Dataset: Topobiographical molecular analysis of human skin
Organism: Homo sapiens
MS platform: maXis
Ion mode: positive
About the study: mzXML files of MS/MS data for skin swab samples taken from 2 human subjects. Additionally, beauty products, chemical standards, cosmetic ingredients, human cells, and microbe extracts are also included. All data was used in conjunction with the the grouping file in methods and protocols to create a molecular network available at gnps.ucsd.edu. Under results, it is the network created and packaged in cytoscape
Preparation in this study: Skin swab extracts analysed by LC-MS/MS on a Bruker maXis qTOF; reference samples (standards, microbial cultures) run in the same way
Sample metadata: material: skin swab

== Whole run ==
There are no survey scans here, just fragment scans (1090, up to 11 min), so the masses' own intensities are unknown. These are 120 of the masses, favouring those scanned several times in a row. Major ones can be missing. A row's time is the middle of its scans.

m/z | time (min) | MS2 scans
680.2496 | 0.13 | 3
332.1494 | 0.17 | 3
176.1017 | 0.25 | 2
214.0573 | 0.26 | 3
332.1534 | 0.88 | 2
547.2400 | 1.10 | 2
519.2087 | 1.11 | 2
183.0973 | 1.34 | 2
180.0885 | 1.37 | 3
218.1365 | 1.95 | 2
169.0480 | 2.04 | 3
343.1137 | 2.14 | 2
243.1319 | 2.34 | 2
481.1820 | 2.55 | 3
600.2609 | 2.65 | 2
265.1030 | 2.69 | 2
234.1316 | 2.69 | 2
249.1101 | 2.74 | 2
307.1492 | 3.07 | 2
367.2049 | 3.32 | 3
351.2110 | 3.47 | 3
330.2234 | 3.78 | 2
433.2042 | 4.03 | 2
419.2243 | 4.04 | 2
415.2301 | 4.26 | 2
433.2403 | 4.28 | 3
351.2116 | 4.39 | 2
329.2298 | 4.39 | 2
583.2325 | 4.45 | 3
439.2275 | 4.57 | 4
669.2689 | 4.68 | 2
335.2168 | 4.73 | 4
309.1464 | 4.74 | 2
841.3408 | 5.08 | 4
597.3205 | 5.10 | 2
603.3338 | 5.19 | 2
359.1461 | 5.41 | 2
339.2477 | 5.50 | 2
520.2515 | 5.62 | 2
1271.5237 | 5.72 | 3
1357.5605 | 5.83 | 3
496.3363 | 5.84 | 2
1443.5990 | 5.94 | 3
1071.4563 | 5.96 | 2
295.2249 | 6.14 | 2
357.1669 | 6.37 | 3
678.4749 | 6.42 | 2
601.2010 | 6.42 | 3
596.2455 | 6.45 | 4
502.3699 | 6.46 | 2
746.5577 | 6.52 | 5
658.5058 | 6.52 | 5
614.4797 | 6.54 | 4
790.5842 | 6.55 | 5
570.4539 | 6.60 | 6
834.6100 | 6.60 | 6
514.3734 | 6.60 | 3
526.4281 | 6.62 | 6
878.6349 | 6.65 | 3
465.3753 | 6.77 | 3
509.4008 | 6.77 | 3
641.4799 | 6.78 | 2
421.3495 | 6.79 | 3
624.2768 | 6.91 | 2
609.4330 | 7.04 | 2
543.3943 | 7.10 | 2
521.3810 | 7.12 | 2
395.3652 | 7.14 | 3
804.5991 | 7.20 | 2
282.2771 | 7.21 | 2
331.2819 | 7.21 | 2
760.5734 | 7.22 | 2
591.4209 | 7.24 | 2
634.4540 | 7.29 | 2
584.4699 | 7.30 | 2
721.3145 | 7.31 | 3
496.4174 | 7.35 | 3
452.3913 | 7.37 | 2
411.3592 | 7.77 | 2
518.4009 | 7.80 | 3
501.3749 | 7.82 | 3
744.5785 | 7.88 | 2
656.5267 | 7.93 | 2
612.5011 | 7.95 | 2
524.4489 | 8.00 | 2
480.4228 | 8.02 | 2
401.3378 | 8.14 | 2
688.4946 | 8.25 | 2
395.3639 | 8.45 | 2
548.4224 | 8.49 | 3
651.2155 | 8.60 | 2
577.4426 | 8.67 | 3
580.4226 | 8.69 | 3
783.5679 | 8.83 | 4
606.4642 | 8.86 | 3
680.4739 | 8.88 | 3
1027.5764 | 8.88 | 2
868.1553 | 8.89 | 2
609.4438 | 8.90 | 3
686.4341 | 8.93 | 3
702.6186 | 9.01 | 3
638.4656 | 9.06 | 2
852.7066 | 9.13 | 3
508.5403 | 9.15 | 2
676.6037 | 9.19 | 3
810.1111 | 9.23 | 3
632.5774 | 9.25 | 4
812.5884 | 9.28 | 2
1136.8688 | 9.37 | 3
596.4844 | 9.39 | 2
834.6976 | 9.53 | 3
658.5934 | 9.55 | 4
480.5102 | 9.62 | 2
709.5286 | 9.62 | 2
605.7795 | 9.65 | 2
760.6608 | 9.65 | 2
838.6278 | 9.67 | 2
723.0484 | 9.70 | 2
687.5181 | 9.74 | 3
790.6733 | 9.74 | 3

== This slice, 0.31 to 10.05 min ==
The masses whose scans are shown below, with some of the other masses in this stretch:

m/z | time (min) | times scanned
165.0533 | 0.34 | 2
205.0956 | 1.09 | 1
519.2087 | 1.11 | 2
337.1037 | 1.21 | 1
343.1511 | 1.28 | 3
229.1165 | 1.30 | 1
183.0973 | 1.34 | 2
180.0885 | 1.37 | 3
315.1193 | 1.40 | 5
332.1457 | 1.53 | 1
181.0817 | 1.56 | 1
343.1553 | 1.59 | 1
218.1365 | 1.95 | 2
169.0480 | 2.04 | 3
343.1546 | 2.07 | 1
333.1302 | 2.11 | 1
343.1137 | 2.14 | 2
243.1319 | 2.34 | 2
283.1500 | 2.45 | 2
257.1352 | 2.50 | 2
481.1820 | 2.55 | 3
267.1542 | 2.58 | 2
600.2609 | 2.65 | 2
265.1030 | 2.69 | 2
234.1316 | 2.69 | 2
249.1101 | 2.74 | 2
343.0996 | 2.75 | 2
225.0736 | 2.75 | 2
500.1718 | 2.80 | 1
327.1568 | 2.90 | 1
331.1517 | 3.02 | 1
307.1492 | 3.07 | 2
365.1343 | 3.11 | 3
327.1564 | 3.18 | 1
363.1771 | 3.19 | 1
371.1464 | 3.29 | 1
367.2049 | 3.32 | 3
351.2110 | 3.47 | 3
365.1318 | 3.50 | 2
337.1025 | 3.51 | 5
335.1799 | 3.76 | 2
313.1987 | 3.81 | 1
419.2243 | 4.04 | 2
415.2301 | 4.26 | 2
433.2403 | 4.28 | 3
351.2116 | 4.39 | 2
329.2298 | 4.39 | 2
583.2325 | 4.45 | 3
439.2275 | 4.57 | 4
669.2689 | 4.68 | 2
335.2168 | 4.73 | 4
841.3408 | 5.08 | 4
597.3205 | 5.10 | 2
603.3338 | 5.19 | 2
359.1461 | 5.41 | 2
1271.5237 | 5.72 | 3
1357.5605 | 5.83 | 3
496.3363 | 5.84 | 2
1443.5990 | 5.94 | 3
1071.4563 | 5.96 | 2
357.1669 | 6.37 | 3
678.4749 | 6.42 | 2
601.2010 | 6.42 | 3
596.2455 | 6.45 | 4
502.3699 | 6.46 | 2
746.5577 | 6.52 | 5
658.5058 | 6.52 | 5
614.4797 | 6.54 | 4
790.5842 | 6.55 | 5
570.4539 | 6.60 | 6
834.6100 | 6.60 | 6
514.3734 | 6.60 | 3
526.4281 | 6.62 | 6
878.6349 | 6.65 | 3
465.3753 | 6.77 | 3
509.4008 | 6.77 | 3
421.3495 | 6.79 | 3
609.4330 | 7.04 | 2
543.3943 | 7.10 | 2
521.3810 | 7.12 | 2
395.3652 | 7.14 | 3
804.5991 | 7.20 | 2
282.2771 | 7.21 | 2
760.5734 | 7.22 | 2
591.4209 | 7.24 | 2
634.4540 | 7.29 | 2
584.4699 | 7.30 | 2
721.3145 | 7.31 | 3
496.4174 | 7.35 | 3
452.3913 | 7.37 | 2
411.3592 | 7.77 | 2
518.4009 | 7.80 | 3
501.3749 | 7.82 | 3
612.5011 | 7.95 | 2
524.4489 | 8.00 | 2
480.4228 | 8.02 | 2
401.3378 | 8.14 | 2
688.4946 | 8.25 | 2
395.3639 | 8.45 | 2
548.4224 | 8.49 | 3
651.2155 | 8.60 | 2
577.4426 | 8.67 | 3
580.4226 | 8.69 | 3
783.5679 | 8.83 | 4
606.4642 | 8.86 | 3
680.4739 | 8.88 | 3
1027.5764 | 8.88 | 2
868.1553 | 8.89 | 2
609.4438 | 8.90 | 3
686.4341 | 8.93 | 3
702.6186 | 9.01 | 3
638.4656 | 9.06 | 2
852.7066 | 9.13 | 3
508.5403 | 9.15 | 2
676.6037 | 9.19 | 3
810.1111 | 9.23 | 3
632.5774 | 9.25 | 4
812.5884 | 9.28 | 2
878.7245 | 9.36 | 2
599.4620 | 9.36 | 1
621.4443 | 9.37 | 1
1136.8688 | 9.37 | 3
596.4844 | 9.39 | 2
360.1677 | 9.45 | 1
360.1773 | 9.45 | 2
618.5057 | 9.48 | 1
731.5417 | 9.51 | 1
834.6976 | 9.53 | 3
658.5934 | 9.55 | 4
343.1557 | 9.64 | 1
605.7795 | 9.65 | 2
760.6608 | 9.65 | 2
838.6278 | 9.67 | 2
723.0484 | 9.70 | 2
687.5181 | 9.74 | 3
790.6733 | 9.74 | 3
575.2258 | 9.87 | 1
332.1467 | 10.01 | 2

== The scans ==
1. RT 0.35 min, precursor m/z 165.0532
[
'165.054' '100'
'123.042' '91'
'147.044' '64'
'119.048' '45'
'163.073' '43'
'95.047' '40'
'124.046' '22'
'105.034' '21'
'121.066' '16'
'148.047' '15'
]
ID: Ion formula C9H9O3+; adduct and structure open.
Assigned peaks: 165.054 = precursor; 147.044 = C9H7O2+; 123.042 = C7H7O2+; 121.066 = C8H9O+; 119.048 = C8H7O+; 105.034 = C7H5O+; 95.047 = C6H7O+

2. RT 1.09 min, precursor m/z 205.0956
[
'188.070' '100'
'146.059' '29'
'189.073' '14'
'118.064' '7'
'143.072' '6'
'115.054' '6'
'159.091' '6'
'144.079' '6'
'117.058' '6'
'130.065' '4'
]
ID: Likely Tryptophan, NC(Cc1c[nH]c2ccccc12)C(=O)O (C11H12N2O2, [M+H]+).
Candidates for C11H12N2O2 [M+H]+, with the chance of each: Tryptophan, NC(Cc1c[nH]c2ccccc12)C(=O)O (0.83); something else (0.17)
Assigned peaks: 188.070 = C11H10NO2+; 159.091 = C10H11N2+ tryptophan immonium; 146.059 = C9H8NO+; 144.079 = C10H10N+; 130.065 = C9H8N+ indolylmethyl (quinolinium); 118.064 = C8H8N+ (piece *c1c[nH]c2ccccc12); 115.054 = C9H7+

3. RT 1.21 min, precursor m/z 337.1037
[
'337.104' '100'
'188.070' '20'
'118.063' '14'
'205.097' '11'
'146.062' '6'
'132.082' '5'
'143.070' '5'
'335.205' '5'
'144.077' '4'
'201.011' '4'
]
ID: Tentative composition C15H17N2O7+.
Candidates for C15H16N2O7 [M+H]+, with the chance of each: NC(Cc1c[nH]c2ccccc12)C(=O)OC(=O)C(O)C(O)C(=O)O (0.38); O=C(O)C(Cc1c[nH]c2ccccc12)NC(=O)C(O)C(O)C(=O)O (in silico) (0.04); something else (0.58)
Assigned peaks: 337.104 = precursor; 205.097 = C11H13N2O2+; 201.011 = C6H5N2O6+; 188.070 = C11H10NO2+; 143.070 = C7H11O3+; 132.082 = C9H10N+; 118.063 = C8H8N+

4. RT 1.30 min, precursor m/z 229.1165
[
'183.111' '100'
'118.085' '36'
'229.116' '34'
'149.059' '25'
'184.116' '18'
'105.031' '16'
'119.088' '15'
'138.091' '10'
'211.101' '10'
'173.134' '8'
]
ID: Likely formula C10H16N2O4 ([M+H]+, ion C10H17N2O4+). This scan alone may not settle the call.
Candidates for C10H16N2O4 [M+H]+, with the chance of each: Pyroglutamylvaline, CC(C)C(NC(=O)C1CCC(=O)N1)C(=O)O (0.10); something else (0.90)
Assigned peaks: 229.116 = precursor; 183.111 = C9H15N2O2+; 149.059 = C9H9O2+; 138.091 = C8H12NO+; 118.085 = C5H12NO2+; 105.031 = C7H5O+

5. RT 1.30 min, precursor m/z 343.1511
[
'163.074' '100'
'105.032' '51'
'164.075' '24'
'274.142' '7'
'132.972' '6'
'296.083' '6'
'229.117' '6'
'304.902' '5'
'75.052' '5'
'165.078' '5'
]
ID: Tentatively Di(propylene glycol) dibenzoate, CC(COCC(C)OC(=O)c1ccccc1)OC(=O)c1ccccc1 (C20H22O5, [M+H]+). This scan alone may not settle the call.
Candidates for C20H22O5 [M+H]+, with the chance of each: Di(propylene glycol) dibenzoate, CC(COCC(C)OC(=O)c1ccccc1)OC(=O)c1ccccc1 (0.55); 2-(2-benzoyloxypropoxy)propyl benzoate, CC(COC(=O)c1ccccc1)OCC(C)OC(=O)c1ccccc1 (0.09); 3-(3-benzoyloxypropoxy)propyl benzoate, O=C(OCCCOCCCOC(=O)c1ccccc1)c1ccccc1 (0.08); 2-(1-benzoyloxypropan-2-yloxy)propyl benzoate, CC(COC(=O)c1ccccc1)OC(C)COC(=O)c1ccccc1 (0.07); something else (0.21)
Assigned peaks: 163.074 = C10H11O2+; 105.032 = C7H5O+

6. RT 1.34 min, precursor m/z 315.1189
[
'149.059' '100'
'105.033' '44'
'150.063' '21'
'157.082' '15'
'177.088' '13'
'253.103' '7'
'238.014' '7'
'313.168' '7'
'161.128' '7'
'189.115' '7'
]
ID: Likely Diethylene glycol dibenzoate, O=C(OCCOCCOC(=O)c1ccccc1)c1ccccc1 (C18H18O5, [M+H]+). This scan alone may not settle the call.
Candidates for C18H18O5 [M+H]+, with the chance of each: Diethylene glycol dibenzoate, O=C(OCCOCCOC(=O)c1ccccc1)c1ccccc1 (0.79); something else (0.21)
Assigned peaks: 149.059 = C9H9O2+ (piece *CCOC(=O)c1ccccc1); 105.033 = C7H5O+ benzoyl

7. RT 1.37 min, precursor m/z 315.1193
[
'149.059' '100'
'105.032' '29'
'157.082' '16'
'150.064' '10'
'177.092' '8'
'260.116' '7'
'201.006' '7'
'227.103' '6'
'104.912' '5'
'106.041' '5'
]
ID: Likely Diethylene glycol dibenzoate, O=C(OCCOCCOC(=O)c1ccccc1)c1ccccc1 (C18H18O5, [M+H]+). This scan alone may not settle the call.
Candidates for C18H18O5 [M+H]+, with the chance of each: Diethylene glycol dibenzoate, O=C(OCCOCCOC(=O)c1ccccc1)c1ccccc1 (0.74); something else (0.26)
Assigned peaks: 227.103 = C15H15O2+; 177.092 = C11H13O2+; 149.059 = C9H9O2+ (piece *CCOC(=O)c1ccccc1); 105.032 = C7H5O+ benzoyl

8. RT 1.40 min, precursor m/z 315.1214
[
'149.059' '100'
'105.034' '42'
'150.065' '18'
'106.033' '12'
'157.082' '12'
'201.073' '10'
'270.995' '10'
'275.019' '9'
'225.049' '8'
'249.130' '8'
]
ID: Likely Diethylene glycol dibenzoate, O=C(OCCOCCOC(=O)c1ccccc1)c1ccccc1 (C18H18O5, [M+H]+).
Candidates for C18H18O5 [M+H]+, with the chance of each: Diethylene glycol dibenzoate, O=C(OCCOCCOC(=O)c1ccccc1)c1ccccc1 (0.77); something else (0.23)
Assigned peaks: 201.073 = C9H13O5+; 149.059 = C9H9O2+ (piece *CCOC(=O)c1ccccc1); 105.034 = C7H5O+ benzoyl

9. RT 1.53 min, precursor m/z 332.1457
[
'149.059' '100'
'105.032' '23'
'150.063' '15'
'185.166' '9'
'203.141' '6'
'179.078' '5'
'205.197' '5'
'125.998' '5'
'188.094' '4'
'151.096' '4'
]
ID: Tentatively Diethylene glycol dibenzoate, O=C(OCCOCCOC(=O)c1ccccc1)c1ccccc1 (C18H18O5, [M+NH4]+).
Candidates for C18H18O5 [M+NH4]+, with the chance of each: Diethylene glycol dibenzoate, O=C(OCCOCCOC(=O)c1ccccc1)c1ccccc1 (0.52); something else (0.48)
Assigned peaks: 203.141 = C14H19O+; 151.096 = C6H15O4+; 149.059 = C9H9O2+; 105.032 = C7H5O+

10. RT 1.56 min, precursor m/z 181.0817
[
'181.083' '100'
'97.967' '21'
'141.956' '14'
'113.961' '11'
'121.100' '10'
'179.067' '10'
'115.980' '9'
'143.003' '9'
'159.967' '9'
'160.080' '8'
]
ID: Tentative composition C8H14NaO3+. Another ion of the same compound would help confirm this.

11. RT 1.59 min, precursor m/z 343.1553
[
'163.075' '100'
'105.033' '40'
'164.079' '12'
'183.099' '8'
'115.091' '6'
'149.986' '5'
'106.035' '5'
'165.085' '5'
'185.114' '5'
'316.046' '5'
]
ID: [M+H]+ of C20H22O5; a weak lead is Di(propylene glycol) dibenzoate, CC(COCC(C)OC(=O)c1ccccc1)OC(=O)c1ccccc1 or something close to it. This scan alone may not settle the call.
Candidates for C20H22O5 [M+H]+, with the chance of each: Di(propylene glycol) dibenzoate, CC(COCC(C)OC(=O)c1ccccc1)OC(=O)c1ccccc1 (0.47); 2-(2-benzoyloxypropoxy)propyl benzoate, CC(COC(=O)c1ccccc1)OCC(C)OC(=O)c1ccccc1 (0.16); 3-(3-benzoyloxypropoxy)propyl benzoate, O=C(OCCCOCCCOC(=O)c1ccccc1)c1ccccc1 (0.05); 2-(1-benzoyloxypropan-2-yloxy)propyl benzoate, CC(COC(=O)c1ccccc1)OC(C)COC(=O)c1ccccc1 (0.05); something else (0.27)
Assigned peaks: 185.114 = C10H17O3+; 183.099 = C10H15O3+; 163.075 = C10H11O2+; 105.033 = C7H5O+

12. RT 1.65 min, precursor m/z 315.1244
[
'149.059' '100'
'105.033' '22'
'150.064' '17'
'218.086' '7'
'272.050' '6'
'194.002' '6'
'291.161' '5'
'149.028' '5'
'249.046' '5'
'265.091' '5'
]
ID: Likely Diethylene glycol dibenzoate, O=C(OCCOCCOC(=O)c1ccccc1)c1ccccc1 (C18H18O5, [M+H]+).
Candidates for C18H18O5 [M+H]+, with the chance of each: Diethylene glycol dibenzoate, O=C(OCCOCCOC(=O)c1ccccc1)c1ccccc1 (0.86); something else (0.14)
Assigned peaks: 149.059 = C9H9O2+ (piece *CCOC(=O)c1ccccc1); 105.033 = C7H5O+ benzoyl

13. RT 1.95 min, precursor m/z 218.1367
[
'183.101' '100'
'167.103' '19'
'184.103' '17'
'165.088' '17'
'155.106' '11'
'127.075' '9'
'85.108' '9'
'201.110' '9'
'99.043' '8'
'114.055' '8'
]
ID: Tentative composition C10H20NO4+.
Assigned peaks: 201.110 = C10H17O4+; 183.101 = C10H15O3+; 165.088 = C10H13O2+; 155.106 = C9H15O2+; 127.075 = C7H11O2+; 114.055 = C5H8NO2+; 99.043 = C5H7O2+

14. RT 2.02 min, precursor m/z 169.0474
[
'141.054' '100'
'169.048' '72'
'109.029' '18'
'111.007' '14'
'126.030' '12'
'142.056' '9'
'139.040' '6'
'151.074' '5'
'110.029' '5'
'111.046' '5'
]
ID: Likely formula C8H8O4 ([M+H]+, ion C8H9O4+).
Assigned peaks: 169.048 = precursor; 141.054 = C7H9O3+; 111.007 = C5H3O3+; 109.029 = C6H5O2+

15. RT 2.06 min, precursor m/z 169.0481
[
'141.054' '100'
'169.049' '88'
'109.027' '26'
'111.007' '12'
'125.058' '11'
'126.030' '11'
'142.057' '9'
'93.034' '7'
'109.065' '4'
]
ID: Likely formula C8H8O4 ([M+H]+, ion C8H9O4+).
Candidates for C8H8O4 [M+H]+, with the chance of each: 2,6-Dimethoxyquinone, COC1=CC(=O)C=C(OC)C1=O (0.32); (2-hydroxy-4-methoxyphenyl) formate, COc1ccc(OC=O)c(O)c1 (0.04); (4-hydroxy-3-methoxyphenyl) formate, COc1cc(OC=O)ccc1O (0.04); (3-hydroxy-4-methoxyphenyl) formate, COc1ccc(OC=O)cc1O (0.04); 3-methoxy-6-methylcyclohex-5-ene-1,2,4-trione, COC1C(=O)C=C(C)C(=O)C1=O (0.04); something else (0.52)
Assigned peaks: 169.049 = precursor; 141.054 = C7H9O3+; 125.058 = C7H9O2+; 111.007 = C5H3O3+; 109.027 = C6H5O2+; 93.034 = C6H5O+

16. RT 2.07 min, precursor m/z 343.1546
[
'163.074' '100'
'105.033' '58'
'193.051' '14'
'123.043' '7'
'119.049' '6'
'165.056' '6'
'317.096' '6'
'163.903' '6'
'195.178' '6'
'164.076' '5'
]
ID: [M+H]+ of C20H22O5; probably Di(propylene glycol) dibenzoate, CC(COCC(C)OC(=O)c1ccccc1)OC(=O)c1ccccc1 or a near isomer.
Candidates for C20H22O5 [M+H]+, with the chance of each: Di(propylene glycol) dibenzoate, CC(COCC(C)OC(=O)c1ccccc1)OC(=O)c1ccccc1 (0.43); 2-(2-benzoyloxypropoxy)propyl benzoate, CC(COC(=O)c1ccccc1)OCC(C)OC(=O)c1ccccc1 (0.08); 3-(3-benzoyloxypropoxy)propyl benzoate, O=C(OCCCOCCCOC(=O)c1ccccc1)c1ccccc1 (0.08); something else (0.41)
Assigned peaks: 163.074 = C10H11O2+; 123.043 = C7H7O2+; 119.049 = C8H7O+; 105.033 = C7H5O+

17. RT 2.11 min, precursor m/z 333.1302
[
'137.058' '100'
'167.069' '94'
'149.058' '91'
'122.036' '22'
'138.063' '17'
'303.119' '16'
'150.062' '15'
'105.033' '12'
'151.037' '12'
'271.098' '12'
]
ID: Ion formula C18H21O6+; adduct and structure open.
Assigned peaks: 303.119 = C17H19O5+; 271.098 = C16H15O4+; 167.069 = C9H11O3+; 151.037 = C8H7O3+; 149.058 = C9H9O2+; 137.058 = C8H9O2+; 105.033 = C7H5O+

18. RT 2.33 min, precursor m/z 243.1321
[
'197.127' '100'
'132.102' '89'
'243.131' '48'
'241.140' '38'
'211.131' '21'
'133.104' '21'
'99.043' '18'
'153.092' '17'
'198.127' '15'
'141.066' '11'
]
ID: Tentative composition C11H19N2O4+. Likely class: Carboxylic acids and derivatives.
Candidates for C11H18N2O4 [M+H]+, with the chance of each: Pyroglutamylleucine, CC(C)CC(NC(=O)C1CCC(=O)N1)C(=O)O (0.22); PyroglutamylIsoleucine, CCC(C)C(NC(=O)C1CCC(=O)N1)C(=O)O (0.06); something else (0.72)
Assigned peaks: 243.131 = precursor; 197.127 = C10H17N2O2+; 141.066 = C6H9N2O2+; 132.102 = C6H14NO2+; 99.043 = C5H7O2+

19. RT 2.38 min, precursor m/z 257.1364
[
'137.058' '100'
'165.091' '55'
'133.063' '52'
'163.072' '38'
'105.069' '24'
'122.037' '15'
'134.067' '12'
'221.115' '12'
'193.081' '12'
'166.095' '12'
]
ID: Tentative composition C13H21O5+. This scan alone may not settle the call.
Candidates for C13H20O5 [M+H]+, with the chance of each: 2-[4-(3-Hydroxypropyl)-2-methoxyphenoxy]-1,3-propanediol, COc1cc(CCCO)ccc1OC(CO)CO (0.20); 1-[4-(3-hydroxypropyl)-2-methoxyphenoxy]propane-1,3-diol, COc1cc(CCCO)ccc1OC(O)CCO (0.04); something else (0.76)
Assigned peaks: 221.115 = C13H17O3+; 165.091 = C10H13O2+; 137.058 = C8H9O2+; 133.063 = C9H9O+; 105.069 = C8H9+

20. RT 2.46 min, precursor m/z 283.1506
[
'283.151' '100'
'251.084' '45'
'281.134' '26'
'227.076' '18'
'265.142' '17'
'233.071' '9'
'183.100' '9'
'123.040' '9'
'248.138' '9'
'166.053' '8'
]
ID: Tentative composition C15H23O5+. This scan alone may not settle the call.

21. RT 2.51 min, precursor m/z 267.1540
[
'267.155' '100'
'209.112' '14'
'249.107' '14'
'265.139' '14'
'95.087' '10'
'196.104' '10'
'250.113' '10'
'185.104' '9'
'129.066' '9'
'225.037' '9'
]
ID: Tentative composition C13H24NaO4+. This scan alone may not settle the call.

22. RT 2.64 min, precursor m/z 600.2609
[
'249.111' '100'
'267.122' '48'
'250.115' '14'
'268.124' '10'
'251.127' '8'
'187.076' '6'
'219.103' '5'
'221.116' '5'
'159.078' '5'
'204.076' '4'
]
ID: [M+NH4]+ of C28H38O13; a weak lead is Lyoniresinol 9'-glucoside, COc1cc(C2c3c(cc(OC)c(O)c3OC)CC(CO)C2COC2OC(CO)C(O)C(O)C2O)cc(OC)c1O or something close to it. Likely class: Lignan glycosides.
Assigned peaks: 267.122 = C14H19O5+; 251.127 = C14H19O4+; 249.111 = C14H17O4+; 221.116 = C13H17O3+; 187.076 = C12H11O2+; 159.078 = C11H11O+

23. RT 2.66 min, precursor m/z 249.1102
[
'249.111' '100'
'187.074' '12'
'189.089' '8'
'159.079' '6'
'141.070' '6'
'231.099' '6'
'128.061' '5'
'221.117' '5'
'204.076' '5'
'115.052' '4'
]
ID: Tentative composition C14H17O4+.
Assigned peaks: 249.111 = precursor; 231.099 = C14H15O3+; 221.117 = C13H17O3+; 189.089 = C12H13O2+; 187.074 = C12H11O2+; 159.079 = C11H11O+; 141.070 = C11H9+; 115.052 = C9H7+

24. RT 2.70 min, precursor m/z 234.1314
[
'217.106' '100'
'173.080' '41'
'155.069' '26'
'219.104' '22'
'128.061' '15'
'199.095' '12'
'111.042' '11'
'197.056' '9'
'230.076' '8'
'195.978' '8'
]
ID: Tentative composition C10H20NO5+.
Assigned peaks: 217.106 = C10H17O5+; 199.095 = C10H15O4+; 173.080 = C8H13O4+; 155.069 = C8H11O3+; 111.042 = C6H7O2+

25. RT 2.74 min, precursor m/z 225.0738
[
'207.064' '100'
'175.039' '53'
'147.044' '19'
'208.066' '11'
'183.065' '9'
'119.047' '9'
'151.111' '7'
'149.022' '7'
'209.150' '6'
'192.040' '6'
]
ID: Likely Sinapic acid, COc1cc(C=CC(=O)O)cc(OC)c1O (C11H12O5, [M+H]+).
Candidates for C11H12O5 [M+H]+, with the chance of each: Sinapic acid, COc1cc(C=CC(=O)O)cc(OC)c1O (0.88); something else (0.12)
Assigned peaks: 207.064 = C11H11O4+; 183.065 = C9H11O4+; 175.039 = C10H7O3+; 149.022 = C8H5O3+; 147.044 = C9H7O2+ coumaroyl acylium; 119.047 = C8H7O+

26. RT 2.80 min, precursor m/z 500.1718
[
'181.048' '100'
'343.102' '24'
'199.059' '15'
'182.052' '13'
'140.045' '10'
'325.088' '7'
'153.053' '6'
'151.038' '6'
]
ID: Likely formula C22H26O12 ([M+NH4]+, ion C22H30NO12+).
Candidates for C22H26O12 [M+NH4]+, with the chance of each: 4-Hydroxy-2-methoxyphenol 1-O-(6-O-syringoyl)glucoside, COc1cc(O)ccc1OC1OC(COC(=O)c2cc(OC)c(O)c(OC)c2)C(O)C(O)C1O (0.23); COc1cc(OC2OC(COC(=O)c3cc(OC)c(O)c(OC)c3)C(O)C(O)C2O)ccc1O (0.12); something else (0.65)
Assigned peaks: 343.102 = C15H19O9+; 325.088 = C15H17O8+; 199.059 = C9H11O5+; 181.048 = C9H9O4+; 153.053 = C8H9O3+; 151.038 = C8H7O3+

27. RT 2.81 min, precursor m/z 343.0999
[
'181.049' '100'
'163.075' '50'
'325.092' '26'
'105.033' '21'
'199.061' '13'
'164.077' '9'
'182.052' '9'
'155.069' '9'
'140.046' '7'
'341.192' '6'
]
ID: [M+H-H2O]+ of C15H20O10; a weak lead is COc1cc(C(=O)OCC2OC(O)C(O)C(O)C2O)cc(OC)c1O or something close to it.
Assigned peaks: 325.092 = C15H17O8+; 199.061 = C9H11O5+; 181.049 = C9H9O4+; 163.075 = C10H11O2+; 155.069 = C8H11O3+; 105.033 = C7H5O+

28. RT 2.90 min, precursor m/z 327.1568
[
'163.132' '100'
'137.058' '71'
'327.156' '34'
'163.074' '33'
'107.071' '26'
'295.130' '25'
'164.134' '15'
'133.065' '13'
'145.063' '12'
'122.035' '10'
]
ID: Ion formula C20H23O4+; adduct and structure open.
Candidates for C20H26O6 [M+H-2H2O]+, with the chance of each: Secoisolariciresinol, COc1cc(CC(CO)C(CO)Cc2ccc(O)c(OC)c2)ccc1O (0.22); something else (0.78)
Assigned peaks: 327.156 = precursor; 295.130 = C19H19O3+; 163.074 = C10H11O2+; 145.063 = C10H9O+; 137.058 = C8H9O2+; 133.065 = C9H9O+; 107.071 = C4H11O3+

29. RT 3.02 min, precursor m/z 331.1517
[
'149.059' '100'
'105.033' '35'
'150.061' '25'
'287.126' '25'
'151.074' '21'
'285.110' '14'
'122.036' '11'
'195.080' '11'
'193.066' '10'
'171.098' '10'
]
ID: Likely formula C19H22O5 ([M+H]+, ion C19H23O5+). This scan alone may not settle the call.
Assigned peaks: 287.126 = C17H19O4+; 285.110 = C17H17O4+; 195.080 = C14H11O+; 151.074 = C9H11O2+; 149.059 = C9H9O2+; 105.033 = C7H5O+

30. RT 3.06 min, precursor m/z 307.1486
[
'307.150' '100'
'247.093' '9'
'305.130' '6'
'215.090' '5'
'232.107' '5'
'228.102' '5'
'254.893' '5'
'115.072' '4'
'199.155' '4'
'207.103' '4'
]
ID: Tentative composition C15H24NaO5+. Another ion of the same compound would help confirm this.

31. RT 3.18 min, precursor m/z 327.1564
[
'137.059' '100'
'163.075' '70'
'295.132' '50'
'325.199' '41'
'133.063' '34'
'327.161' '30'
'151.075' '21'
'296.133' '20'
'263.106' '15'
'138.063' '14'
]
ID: Ion formula C20H23O4+; adduct and structure open. Possibly formed in the source.
Assigned peaks: 327.161 = precursor; 295.132 = C19H19O3+; 263.106 = C18H15O2+; 163.075 = C10H11O2+; 151.075 = C9H11O2+; 137.059 = C8H9O2+; 133.063 = C9H9O+

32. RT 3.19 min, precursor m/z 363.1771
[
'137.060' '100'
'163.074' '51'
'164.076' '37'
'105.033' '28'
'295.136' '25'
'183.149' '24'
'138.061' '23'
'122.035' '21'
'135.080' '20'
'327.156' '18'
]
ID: [M+H]+ of C20H26O6; a weak lead is Secoisolariciresinol, COc1cc(CC(CO)C(CO)Cc2ccc(O)c(OC)c2)ccc1O or something close to it.
Candidates for C20H26O6 [M+H]+, with the chance of each: Secoisolariciresinol, COc1cc(CC(CO)C(CO)Cc2ccc(O)c(OC)c2)ccc1O (0.35); Tetrahydrodehydrodiconiferyl alcohol, COc1cc(CC(CO)c2cc(CCCO)cc(OC)c2O)ccc1O (0.12); COc1cc(CC(CO)C(CO)Cc2ccc(O)c(CO)c2)ccc1O (0.08); something else (0.45)
Assigned peaks: 327.156 = C20H23O4+; 163.074 = C10H11O2+; 137.060 = C8H9O2+; 135.080 = C9H11O+; 105.033 = C7H5O+

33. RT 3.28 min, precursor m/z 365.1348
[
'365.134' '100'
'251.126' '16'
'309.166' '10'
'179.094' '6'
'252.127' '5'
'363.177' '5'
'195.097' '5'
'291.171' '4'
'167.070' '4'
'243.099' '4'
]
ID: Ion formula C20H22NaO5+; adduct and structure open. Another ion of the same compound would help confirm this.

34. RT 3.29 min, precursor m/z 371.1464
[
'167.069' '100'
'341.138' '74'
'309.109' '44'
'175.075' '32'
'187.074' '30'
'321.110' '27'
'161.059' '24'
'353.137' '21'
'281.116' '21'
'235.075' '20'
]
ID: Ion formula C21H23O6+; adduct and structure open.
Assigned peaks: 353.137 = C21H21O5+; 341.138 = C20H21O5+; 321.110 = C20H17O4+; 309.109 = C19H17O4+; 281.116 = C18H17O3+; 235.075 = C16H11O2+; 187.074 = C12H11O2+; 175.075 = C11H11O2+; 167.069 = C9H11O3+; 161.059 = C10H9O2+

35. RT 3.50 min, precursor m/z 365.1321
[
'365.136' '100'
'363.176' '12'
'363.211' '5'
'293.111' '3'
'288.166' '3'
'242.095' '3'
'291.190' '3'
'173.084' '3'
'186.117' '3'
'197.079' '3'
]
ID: Tentative composition C20H22NaO5+. Another ion of the same compound would help confirm this.

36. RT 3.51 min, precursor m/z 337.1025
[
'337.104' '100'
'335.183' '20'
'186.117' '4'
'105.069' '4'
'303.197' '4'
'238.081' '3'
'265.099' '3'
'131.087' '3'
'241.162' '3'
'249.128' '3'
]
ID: Tentative composition C18H18NaO5+. Another ion of the same compound would help confirm this.

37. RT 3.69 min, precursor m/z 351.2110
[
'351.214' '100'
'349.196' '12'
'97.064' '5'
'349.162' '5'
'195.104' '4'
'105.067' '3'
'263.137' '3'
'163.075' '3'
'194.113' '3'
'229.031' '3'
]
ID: Tentative composition C18H32NaO5+. Another ion of the same compound would help confirm this.

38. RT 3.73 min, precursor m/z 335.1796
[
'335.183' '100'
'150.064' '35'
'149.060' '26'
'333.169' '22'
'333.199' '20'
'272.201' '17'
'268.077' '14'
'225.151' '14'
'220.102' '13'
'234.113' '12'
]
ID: Tentative composition C17H28NaO5+. Another ion of the same compound would help confirm this.

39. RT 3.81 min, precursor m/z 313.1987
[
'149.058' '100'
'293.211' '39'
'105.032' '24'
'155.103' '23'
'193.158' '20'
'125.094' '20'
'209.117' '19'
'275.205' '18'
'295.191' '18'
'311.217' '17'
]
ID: Tentatively Arteether, CCOC1OC2OC3(C)CCC4C(C)CCC(C1C)C24OO3 (C17H28O5, [M+H]+). This scan alone may not settle the call.
Candidates for C17H28O5 [M+H]+, with the chance of each: Arteether, CCOC1OC2OC3(C)CCC4C(C)CCC(C1C)C24OO3 (0.52); something else (0.48)
Assigned peaks: 295.191 = C17H27O4+; 209.117 = C12H17O3+; 193.158 = C13H21O+; 149.058 = C9H9O2+; 125.094 = C8H13O+; 105.032 = C7H5O+

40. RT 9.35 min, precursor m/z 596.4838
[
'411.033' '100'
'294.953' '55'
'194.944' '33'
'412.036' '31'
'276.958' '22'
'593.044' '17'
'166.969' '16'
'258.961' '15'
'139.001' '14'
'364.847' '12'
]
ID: Tentative composition C35H66NO6+. This scan alone may not settle the call. Some main peaks are unassigned, so the spectrum may be mixed.

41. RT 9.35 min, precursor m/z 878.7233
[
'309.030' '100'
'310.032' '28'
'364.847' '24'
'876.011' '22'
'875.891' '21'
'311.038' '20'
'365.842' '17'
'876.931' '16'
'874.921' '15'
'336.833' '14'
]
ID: Tentative composition C56H96NO6+.

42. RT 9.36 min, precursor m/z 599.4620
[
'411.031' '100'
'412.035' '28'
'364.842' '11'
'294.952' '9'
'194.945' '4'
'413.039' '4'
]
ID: Tentative composition C38H63O5+. This scan alone may not settle the call. Some main peaks are unassigned, so the spectrum may be mixed.

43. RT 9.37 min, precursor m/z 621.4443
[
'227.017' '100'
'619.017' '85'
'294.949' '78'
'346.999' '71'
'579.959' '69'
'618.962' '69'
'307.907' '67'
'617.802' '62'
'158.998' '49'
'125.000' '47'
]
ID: Tentative composition C38H62NaO5+. Another ion of the same compound would help confirm this.

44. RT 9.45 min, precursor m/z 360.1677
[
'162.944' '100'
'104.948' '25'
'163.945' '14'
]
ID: Tentative composition C16H26NO8+. This scan alone may not settle the call. Some main peaks are unassigned, so the spectrum may be mixed.

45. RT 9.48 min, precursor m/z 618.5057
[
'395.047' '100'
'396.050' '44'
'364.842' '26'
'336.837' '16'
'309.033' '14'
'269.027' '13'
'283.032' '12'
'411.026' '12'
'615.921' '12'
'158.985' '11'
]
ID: Tentative composition C38H68NO5+. This scan alone may not settle the call. Some main peaks are unassigned, so the spectrum may be mixed.

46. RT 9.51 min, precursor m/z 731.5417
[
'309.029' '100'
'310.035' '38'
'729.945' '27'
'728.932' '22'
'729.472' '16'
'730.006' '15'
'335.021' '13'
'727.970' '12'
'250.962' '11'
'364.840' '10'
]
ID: Tentative composition C42H76NaO8+. Another ion of the same compound would help confirm this.

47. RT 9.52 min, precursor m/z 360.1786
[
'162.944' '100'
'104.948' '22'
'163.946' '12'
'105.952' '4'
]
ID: Tentative composition C20H26NO5+. This scan alone may not settle the call. Some main peaks are unassigned, so the spectrum may be mixed.

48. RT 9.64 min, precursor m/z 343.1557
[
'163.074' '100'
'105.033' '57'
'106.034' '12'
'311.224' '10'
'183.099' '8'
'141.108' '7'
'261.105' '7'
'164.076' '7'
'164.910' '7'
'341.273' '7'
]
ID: [M+H]+ of C20H22O5; a weak lead is Di(propylene glycol) dibenzoate, CC(COCC(C)OC(=O)c1ccccc1)OC(=O)c1ccccc1 or something close to it. This scan alone may not settle the call.
Candidates for C20H22O5 [M+H]+, with the chance of each: Di(propylene glycol) dibenzoate, CC(COCC(C)OC(=O)c1ccccc1)OC(=O)c1ccccc1 (0.42); 2-(2-benzoyloxypropoxy)propyl benzoate, CC(COC(=O)c1ccccc1)OCC(C)OC(=O)c1ccccc1 (0.10); 3-(3-benzoyloxypropoxy)propyl benzoate, O=C(OCCCOCCCOC(=O)c1ccccc1)c1ccccc1 (0.09); something else (0.39)
Assigned peaks: 183.099 = C10H15O3+; 163.074 = C10H11O2+; 105.033 = C7H5O+

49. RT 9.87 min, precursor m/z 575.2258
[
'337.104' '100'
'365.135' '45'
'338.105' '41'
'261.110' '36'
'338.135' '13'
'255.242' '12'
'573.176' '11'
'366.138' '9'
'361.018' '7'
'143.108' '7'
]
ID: Likely formula C31H36O9 ([M+Na]+, ion C31H36NaO9+).

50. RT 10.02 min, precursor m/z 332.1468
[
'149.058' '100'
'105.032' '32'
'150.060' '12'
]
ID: [M+NH4]+ of C18H18O5; a weak lead is Diethylene glycol dibenzoate, O=C(OCCOCCOC(=O)c1ccccc1)c1ccccc1 or something close to it.
Candidates for C18H18O5 [M+NH4]+, with the chance of each: Diethylene glycol dibenzoate, O=C(OCCOCCOC(=O)c1ccccc1)c1ccccc1 (0.27); something else (0.73)
Assigned peaks: 149.058 = C9H9O2+; 105.032 = C7H5O+

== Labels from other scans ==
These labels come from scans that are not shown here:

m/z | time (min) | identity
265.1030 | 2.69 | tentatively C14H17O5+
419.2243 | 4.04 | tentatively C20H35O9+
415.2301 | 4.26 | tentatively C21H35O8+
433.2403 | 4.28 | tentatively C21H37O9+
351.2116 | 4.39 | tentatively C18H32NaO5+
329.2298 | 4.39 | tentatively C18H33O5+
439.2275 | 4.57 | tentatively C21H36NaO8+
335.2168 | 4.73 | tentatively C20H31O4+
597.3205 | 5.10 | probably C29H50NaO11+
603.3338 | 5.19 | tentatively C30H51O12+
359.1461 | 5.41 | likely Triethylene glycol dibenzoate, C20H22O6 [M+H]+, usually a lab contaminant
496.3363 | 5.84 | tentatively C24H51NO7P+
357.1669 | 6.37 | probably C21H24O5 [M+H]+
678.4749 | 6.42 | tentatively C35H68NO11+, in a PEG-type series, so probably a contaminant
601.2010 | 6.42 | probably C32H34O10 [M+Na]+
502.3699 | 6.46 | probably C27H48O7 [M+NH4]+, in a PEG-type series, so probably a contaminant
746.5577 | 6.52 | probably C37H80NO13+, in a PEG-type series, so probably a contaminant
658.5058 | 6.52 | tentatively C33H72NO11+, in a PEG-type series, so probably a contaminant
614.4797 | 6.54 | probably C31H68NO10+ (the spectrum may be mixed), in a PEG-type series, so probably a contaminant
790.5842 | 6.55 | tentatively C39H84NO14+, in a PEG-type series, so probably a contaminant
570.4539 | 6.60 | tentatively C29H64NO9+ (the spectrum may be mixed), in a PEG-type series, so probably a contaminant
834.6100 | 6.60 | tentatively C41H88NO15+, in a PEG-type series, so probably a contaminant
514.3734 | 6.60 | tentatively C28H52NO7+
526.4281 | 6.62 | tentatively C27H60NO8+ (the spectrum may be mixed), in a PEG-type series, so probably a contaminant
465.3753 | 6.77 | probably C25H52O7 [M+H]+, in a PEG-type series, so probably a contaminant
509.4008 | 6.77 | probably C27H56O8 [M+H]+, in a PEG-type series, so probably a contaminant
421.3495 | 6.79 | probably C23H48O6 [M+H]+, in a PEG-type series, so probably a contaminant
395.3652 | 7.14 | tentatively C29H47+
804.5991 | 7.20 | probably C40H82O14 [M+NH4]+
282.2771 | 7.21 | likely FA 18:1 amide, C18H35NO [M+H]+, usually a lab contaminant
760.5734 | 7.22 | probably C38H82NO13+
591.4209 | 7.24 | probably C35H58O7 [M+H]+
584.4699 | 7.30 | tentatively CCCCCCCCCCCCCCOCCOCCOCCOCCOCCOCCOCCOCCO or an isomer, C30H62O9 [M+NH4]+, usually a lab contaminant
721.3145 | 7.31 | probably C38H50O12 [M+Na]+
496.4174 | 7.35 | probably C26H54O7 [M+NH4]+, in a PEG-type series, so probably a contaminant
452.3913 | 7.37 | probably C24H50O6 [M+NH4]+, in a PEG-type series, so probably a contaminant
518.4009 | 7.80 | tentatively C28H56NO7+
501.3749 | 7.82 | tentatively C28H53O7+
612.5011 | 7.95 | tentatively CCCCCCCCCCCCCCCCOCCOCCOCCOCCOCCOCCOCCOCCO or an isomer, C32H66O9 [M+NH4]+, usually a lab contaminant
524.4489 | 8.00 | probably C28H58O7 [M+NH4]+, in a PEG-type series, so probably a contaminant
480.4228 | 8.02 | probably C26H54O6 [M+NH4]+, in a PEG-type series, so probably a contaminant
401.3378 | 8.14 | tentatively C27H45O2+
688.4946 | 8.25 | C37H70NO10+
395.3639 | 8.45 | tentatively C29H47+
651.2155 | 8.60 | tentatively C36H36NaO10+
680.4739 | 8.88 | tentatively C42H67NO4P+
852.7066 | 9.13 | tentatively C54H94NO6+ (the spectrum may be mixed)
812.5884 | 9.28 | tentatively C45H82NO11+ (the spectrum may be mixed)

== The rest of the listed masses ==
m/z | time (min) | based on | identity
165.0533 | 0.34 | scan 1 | C9H9O3+
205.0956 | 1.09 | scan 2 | likely Tryptophan, C11H12N2O2 [M+H]+
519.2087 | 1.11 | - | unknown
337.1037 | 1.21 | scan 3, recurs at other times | tentatively C15H17N2O7+ (perhaps background, or a peak's tail)
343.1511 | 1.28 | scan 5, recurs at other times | tentatively Di(propylene glycol) dibenzoate, C20H22O5 [M+H]+, usually a lab contaminant (perhaps background, or a peak's tail)
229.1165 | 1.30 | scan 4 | probably C10H16N2O4 [M+H]+
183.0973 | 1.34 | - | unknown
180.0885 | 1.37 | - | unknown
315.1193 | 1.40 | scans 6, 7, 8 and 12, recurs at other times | likely Diethylene glycol dibenzoate, C18H18O5 [M+H]+, usually a lab contaminant (perhaps background, or a peak's tail)
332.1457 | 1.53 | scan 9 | tentatively Diethylene glycol dibenzoate, C18H18O5 [M+NH4]+, usually a lab contaminant
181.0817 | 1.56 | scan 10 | tentatively C8H14NaO3+
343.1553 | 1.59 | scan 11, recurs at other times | tentatively Di(propylene glycol) dibenzoate or an isomer, C20H22O5 [M+H]+, usually a lab contaminant (perhaps background, or a peak's tail)
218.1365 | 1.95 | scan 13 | tentatively C10H20NO4+
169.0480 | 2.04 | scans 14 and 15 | probably C8H8O4 [M+H]+
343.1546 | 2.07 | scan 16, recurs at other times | likely Di(propylene glycol) dibenzoate or an isomer, C20H22O5 [M+H]+, usually a lab contaminant (perhaps background, or a peak's tail)
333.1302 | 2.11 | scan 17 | C18H21O6+
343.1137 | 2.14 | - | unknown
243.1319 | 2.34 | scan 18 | tentatively C11H19N2O4+
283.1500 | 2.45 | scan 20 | tentatively C15H23O5+
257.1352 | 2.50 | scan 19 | tentatively C13H21O5+
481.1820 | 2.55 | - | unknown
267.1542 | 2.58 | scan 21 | tentatively C13H24NaO4+
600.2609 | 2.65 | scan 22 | tentatively Lyoniresinol 9'-glucoside or an isomer, C28H38O13 [M+NH4]+
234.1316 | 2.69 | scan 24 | tentatively C10H20NO5+
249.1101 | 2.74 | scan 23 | tentatively C14H17O4+
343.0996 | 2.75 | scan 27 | tentatively COc1cc(C(=O)OCC2OC(O)C(O)C(O)C2O)cc(OC)c1O or an isomer, C15H20O10 [M+H-H2O]+
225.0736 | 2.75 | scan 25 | likely Sinapic acid, C11H12O5 [M+H]+
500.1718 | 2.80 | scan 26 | probably C22H26O12 [M+NH4]+
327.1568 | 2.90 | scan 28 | C20H23O4+
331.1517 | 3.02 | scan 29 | probably C19H22O5 [M+H]+
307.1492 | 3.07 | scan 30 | tentatively C15H24NaO5+
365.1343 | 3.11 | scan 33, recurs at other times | probably C20H22NaO5+ (perhaps background, or a peak's tail)
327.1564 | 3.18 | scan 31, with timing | probably [M+H-2H2O]+ of the molecule that gives 363.1771 (tentatively Secoisolariciresinol or an isomer)
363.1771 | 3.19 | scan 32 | tentatively Secoisolariciresinol or an isomer, C20H26O6 [M+H]+
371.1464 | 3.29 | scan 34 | C21H23O6+
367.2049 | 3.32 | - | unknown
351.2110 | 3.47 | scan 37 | tentatively C18H32NaO5+
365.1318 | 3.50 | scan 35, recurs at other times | tentatively C20H22NaO5+ (perhaps background, or a peak's tail)
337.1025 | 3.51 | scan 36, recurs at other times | tentatively C18H18NaO5+ (perhaps background, or a peak's tail)
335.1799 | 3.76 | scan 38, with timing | probably [M+Na]+ of the molecule that gives 313.1987 (tentatively Arteether)
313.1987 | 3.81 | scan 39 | tentatively Arteether, C17H28O5 [M+H]+
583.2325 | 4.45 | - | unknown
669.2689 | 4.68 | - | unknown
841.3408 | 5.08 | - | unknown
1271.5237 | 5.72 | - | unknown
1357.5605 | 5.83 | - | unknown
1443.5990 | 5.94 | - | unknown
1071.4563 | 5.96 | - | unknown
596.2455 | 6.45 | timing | probably [M+NH4]+ of the molecule that gives 601.2010 (C32H34O10)
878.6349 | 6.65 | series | probably a PEG-type polymer or detergent, one of a series 44.026 Da apart in neutral mass
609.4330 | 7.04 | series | probably a PEG-type polymer or detergent, one of a series 44.026 Da apart in neutral mass
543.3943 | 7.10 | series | probably a PEG-type polymer or detergent, one of a series 44.026 Da apart in neutral mass
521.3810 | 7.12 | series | probably a PEG-type polymer or detergent, one of a series 44.026 Da apart in neutral mass
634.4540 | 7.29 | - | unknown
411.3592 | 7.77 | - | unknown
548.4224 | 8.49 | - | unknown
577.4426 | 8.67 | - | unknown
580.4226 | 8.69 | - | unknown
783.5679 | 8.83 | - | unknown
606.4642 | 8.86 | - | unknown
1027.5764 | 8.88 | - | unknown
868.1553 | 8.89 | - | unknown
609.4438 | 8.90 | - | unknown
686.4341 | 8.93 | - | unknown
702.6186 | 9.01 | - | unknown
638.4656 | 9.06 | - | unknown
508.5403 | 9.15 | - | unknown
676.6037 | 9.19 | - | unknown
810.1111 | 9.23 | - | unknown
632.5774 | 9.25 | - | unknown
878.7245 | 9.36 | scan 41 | tentatively C56H96NO6+
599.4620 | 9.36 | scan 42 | tentatively C38H63O5+ (the spectrum may be mixed)
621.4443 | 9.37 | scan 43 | tentatively C38H62NaO5+
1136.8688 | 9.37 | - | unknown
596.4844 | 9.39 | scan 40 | tentatively C35H66NO6+ (the spectrum may be mixed)
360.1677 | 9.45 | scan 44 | tentatively C16H26NO8+ (the spectrum may be mixed)
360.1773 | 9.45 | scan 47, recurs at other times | tentatively C20H26NO5+ (the spectrum may be mixed) (perhaps background, or a peak's tail)
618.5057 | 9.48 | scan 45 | tentatively C38H68NO5+ (the spectrum may be mixed)
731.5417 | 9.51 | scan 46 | tentatively C42H76NaO8+
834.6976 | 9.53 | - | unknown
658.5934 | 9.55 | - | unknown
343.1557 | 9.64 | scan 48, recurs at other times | tentatively Di(propylene glycol) dibenzoate or an isomer, C20H22O5 [M+H]+, usually a lab contaminant (perhaps background, or a peak's tail)
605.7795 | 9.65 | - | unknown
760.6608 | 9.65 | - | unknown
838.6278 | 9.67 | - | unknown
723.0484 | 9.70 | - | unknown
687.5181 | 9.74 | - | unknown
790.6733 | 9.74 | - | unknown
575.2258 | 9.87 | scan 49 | probably C31H36O9 [M+Na]+
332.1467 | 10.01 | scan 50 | tentatively Diethylene glycol dibenzoate or an isomer, C18H18O5 [M+NH4]+, usually a lab contaminant

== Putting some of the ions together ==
- At 3.19 min, 2 masses probably come from one molecule, tentatively Secoisolariciresinol or an isomer (C20H26O6): 363.1771 [M+H]+ and 327.1564 [M+H-2H2O]+.
- At 3.81 min, 2 masses probably come from one molecule, tentatively Arteether (C17H28O5): 313.1987 [M+H]+ and 335.1799 [M+Na]+.
- At 6.42 min, 2 masses probably come from one molecule, C32H34O10: 601.2010 [M+Na]+ and 596.2455 [M+NH4]+.